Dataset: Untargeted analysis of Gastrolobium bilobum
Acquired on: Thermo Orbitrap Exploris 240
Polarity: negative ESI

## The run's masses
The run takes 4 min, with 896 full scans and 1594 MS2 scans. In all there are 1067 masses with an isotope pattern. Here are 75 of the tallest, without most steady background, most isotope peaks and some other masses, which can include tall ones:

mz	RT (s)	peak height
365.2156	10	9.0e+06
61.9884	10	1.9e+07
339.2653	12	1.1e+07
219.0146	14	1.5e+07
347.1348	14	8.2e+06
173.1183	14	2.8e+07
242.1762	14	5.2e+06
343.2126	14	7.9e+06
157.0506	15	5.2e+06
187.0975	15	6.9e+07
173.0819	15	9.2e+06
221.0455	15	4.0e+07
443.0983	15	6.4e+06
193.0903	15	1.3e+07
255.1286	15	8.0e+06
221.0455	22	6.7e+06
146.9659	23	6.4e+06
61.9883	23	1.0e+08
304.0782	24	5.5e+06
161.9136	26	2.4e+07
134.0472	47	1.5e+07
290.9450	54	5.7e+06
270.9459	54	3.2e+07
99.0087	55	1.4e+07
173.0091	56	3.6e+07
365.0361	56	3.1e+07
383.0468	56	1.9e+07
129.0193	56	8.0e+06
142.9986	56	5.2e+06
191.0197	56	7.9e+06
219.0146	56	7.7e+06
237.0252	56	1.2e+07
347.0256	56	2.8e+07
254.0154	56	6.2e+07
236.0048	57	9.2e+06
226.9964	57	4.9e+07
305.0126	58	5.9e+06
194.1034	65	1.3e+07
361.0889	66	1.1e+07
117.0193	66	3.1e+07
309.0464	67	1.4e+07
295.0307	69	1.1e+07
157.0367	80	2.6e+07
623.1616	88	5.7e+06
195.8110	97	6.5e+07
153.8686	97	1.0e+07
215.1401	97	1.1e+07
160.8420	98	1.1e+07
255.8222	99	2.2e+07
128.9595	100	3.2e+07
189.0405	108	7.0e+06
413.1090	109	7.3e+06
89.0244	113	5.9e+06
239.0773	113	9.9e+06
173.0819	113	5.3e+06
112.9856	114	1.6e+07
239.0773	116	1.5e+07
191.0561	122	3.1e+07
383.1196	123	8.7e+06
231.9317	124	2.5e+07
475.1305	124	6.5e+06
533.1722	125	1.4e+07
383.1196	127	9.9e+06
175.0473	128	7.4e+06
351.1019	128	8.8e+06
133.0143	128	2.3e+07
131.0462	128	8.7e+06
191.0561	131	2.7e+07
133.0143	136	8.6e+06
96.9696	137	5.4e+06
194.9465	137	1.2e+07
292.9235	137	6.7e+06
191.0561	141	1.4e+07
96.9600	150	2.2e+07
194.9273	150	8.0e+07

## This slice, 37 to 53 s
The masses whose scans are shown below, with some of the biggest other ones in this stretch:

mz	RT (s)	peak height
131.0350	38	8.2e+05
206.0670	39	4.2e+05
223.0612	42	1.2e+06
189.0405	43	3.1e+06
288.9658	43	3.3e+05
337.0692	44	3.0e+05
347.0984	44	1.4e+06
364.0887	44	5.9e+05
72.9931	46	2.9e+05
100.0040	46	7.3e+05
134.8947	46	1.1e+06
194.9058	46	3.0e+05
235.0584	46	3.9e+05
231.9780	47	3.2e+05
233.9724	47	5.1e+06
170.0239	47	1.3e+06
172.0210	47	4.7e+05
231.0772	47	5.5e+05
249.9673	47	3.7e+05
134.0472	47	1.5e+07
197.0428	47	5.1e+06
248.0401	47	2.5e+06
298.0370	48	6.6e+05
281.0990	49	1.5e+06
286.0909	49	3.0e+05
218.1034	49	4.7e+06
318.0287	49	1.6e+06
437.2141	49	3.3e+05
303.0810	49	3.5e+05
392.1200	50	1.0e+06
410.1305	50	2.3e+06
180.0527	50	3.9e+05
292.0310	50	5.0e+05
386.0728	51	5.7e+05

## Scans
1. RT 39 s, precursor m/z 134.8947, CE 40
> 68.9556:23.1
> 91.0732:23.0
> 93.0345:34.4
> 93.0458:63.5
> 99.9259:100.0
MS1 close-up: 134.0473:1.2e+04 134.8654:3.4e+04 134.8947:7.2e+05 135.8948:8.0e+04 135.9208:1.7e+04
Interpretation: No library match. No formula scored well.

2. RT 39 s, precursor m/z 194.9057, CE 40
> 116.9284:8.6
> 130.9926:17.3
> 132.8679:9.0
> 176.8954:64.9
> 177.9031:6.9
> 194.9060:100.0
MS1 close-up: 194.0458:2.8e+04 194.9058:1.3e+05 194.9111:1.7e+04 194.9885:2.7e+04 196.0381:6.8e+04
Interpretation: Reads as inorganic or metal-containing ion.

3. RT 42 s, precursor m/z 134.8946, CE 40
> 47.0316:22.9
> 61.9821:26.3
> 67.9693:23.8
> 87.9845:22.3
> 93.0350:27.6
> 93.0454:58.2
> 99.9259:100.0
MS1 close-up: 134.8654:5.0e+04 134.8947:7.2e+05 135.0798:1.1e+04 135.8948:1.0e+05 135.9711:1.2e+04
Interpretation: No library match. No formula scored well.

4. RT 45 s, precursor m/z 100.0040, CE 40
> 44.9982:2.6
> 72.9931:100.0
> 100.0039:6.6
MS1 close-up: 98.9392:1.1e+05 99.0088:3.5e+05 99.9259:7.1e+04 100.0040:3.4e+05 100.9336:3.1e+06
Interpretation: Ion C3H2NO3-, likely [M-H]- of C3H3NO3; structure open.
Fragment ions: 72.9931 C2HO3- loss of HCN | 100.0039 C3H2NO3- precursor

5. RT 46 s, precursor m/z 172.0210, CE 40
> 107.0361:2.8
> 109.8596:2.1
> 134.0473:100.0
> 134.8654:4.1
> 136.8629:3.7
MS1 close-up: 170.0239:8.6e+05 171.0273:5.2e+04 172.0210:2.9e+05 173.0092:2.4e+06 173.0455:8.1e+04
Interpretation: Ion formula probably C5H5ClN5-. The selected precursor is its M+2 isotope peak.

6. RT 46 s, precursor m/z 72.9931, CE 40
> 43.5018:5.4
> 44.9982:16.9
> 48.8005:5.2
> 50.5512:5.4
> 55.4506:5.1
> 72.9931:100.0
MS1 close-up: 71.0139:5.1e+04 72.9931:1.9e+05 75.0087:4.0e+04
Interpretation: Appears at about the same time as scan 4, which has this ion among its fragments, so it may be a piece formed before the scan. From this scan alone: The ion is C2HO3-. May be an in-source fragment.

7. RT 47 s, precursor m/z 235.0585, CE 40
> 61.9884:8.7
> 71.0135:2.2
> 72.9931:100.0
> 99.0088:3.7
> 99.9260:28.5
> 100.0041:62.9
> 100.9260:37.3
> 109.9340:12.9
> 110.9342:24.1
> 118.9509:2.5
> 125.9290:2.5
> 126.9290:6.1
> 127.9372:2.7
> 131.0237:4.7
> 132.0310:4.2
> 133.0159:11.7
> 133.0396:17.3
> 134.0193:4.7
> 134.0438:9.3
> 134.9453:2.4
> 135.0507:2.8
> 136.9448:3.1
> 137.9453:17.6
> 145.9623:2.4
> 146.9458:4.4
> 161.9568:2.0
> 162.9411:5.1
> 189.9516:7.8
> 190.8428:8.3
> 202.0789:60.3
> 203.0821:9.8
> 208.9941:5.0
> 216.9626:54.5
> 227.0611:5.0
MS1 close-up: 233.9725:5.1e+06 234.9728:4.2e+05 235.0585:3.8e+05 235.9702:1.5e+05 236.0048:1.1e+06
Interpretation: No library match. No formula scored well. The spectrum may be mixed.

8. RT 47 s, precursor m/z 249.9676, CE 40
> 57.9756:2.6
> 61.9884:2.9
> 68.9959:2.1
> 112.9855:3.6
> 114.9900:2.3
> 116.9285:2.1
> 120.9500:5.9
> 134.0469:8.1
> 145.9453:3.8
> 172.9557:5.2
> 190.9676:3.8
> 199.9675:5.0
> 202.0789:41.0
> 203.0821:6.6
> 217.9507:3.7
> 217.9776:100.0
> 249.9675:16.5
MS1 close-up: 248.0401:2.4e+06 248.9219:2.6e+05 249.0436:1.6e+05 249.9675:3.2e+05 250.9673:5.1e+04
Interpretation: Reads as inorganic or metal-containing ion.

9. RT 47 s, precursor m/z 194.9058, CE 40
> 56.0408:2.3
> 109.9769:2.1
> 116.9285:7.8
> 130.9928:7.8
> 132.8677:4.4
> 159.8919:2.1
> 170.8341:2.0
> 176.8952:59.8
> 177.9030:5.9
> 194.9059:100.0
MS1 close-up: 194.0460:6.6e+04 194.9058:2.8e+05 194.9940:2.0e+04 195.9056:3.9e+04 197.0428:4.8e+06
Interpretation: Reads as inorganic or metal-containing ion.

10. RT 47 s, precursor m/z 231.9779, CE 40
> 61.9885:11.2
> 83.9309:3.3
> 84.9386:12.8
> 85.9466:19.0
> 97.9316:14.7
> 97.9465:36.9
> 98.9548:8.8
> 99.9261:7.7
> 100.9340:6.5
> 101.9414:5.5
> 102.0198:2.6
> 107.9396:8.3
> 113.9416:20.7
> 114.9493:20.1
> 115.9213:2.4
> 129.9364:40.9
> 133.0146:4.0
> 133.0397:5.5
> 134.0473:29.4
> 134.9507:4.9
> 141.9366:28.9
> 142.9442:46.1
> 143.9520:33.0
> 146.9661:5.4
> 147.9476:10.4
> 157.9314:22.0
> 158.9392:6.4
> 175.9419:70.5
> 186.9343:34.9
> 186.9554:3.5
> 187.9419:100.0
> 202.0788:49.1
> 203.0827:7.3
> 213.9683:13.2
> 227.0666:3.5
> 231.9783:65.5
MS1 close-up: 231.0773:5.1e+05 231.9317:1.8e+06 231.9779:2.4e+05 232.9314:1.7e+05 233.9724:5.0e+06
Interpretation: Reads as inorganic or metal-containing ion. The spectrum may be mixed.

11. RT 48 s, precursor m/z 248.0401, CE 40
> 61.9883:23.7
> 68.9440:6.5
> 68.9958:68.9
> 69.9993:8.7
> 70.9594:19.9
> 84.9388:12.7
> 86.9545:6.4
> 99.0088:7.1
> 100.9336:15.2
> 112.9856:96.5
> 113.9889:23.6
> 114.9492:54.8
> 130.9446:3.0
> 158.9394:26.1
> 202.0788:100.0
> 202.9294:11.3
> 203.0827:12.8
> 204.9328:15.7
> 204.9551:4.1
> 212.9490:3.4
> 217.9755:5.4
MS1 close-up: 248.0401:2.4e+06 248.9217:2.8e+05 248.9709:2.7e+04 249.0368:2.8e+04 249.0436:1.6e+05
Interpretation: The ion is C7H7N5NaO4-. This ion alone may not settle the call. Some main peaks are unassigned, so the spectrum may be mixed.

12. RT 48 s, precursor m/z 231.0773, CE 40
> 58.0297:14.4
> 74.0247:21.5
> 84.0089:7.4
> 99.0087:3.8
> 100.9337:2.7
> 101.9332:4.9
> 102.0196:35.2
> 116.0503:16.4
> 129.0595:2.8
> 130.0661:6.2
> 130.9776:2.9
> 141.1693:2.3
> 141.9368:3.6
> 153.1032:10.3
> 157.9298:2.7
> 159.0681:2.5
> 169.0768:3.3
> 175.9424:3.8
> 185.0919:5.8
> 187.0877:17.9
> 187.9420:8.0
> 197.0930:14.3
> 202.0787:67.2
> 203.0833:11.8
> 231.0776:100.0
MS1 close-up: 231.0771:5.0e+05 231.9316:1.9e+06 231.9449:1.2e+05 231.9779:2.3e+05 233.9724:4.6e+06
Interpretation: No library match. No formula scored well. Precursor loses CO2 to 187.0877.

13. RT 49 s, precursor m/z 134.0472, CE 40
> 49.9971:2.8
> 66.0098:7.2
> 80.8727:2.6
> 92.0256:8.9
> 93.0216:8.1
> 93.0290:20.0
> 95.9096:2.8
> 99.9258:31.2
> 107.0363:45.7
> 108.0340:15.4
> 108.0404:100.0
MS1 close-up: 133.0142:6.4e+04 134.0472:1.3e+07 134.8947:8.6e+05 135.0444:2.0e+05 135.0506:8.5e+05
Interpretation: Ion C5H4N5-, likely [M-H]- of C5H5N5; structure open. Some main peaks are unassigned, so the spectrum may be mixed.

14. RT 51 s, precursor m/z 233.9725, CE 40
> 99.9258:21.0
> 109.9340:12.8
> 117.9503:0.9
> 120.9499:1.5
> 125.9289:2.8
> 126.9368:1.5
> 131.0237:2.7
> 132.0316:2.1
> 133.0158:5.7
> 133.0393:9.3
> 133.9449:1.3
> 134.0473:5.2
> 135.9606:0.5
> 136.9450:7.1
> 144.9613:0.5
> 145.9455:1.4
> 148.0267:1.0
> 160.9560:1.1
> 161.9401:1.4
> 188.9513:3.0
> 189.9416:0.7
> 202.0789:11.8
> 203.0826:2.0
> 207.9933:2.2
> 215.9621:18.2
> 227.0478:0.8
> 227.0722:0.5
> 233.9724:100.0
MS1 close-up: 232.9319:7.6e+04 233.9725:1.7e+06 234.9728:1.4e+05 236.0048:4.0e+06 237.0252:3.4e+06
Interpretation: Reads as inorganic or metal-containing ion.

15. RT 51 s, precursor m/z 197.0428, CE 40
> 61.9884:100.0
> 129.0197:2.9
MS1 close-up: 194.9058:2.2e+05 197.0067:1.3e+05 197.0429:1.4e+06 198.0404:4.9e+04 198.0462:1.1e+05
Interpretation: Elutes with scan 13, and the two masses fit one molecule, C5H5N5, as [M-H]- there and [M+NO3]- here. From this scan alone: Reads as inorganic or metal-containing ion.

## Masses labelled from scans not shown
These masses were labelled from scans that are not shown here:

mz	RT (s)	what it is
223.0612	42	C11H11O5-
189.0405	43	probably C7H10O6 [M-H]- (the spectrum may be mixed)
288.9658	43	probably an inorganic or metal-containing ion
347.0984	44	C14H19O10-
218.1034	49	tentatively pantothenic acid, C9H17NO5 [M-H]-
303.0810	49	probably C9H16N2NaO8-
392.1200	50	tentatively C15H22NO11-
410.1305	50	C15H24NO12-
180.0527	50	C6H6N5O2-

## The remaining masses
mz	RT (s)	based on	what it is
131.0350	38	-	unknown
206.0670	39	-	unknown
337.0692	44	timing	probably [M+Cl]- of the molecule that gives 347.0984 (C13H18O8)
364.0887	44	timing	probably [M+NO3]- of the molecule that gives 347.0984 (C13H18O8)
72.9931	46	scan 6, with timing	C2HO3-, probably an in-source fragment of the molecule that gives 100.0040 (C3H3NO3)
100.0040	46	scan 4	probably C3H3NO3 [M-H]-
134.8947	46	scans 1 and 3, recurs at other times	unknown (perhaps background, or a peak's tail)
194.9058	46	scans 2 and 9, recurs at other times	probably an inorganic or metal-containing ion (perhaps background, or a peak's tail)
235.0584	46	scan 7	unknown
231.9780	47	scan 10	probably an inorganic or metal-containing ion
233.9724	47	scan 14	probably an inorganic or metal-containing ion
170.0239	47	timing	probably [M+Cl]- of the molecule that gives 134.0472 (C5H5N5)
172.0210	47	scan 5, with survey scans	probably an isotope peak of 170.0239
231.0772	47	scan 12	unknown
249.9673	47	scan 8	probably an inorganic or metal-containing ion
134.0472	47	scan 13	probably C5H5N5 [M-H]- (the spectrum may be mixed)
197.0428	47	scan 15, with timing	probably [M+NO3]- of the molecule that gives 134.0472 (C5H5N5)
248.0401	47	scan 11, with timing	probably C7H7N5NaO4- (the spectrum may be mixed), though it may just be [M+CF3COO]- of the molecule that gives 134.0472 (C5H5N5)
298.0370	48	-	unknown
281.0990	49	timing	probably [M+NO3]- of the molecule that gives 218.1034 (tentatively pantothenic acid)
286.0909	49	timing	probably [M-H+HCOONa]- of the molecule that gives 218.1034 (tentatively pantothenic acid)
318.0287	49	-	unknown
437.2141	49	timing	probably [2M-H]- of the molecule that gives 218.1034 (tentatively pantothenic acid)
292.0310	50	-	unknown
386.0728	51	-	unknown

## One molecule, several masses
- At 44 s, 3 masses probably come from one molecule, C13H18O8: 347.0984 [M+HCOO]-, 337.0692 [M+Cl]- and 364.0887 [M+NO3]-.
- At 46 s, 2 masses probably come from one molecule, C3H3NO3: 100.0040 [M-H]- and 72.9931 fragment.
- At 47 s, 3 masses probably come from one molecule, C5H5N5: 134.0472 [M-H]-, 170.0239 [M+Cl]- and 197.0428 [M+NO3]-.
- At 49 s, 4 masses probably come from one molecule, tentatively pantothenic acid (C9H17NO5): 218.1034 [M-H]-, 281.0990 [M+NO3]-, 286.0909 [M-H+HCOONa]- and 437.2141 [2M-H]-.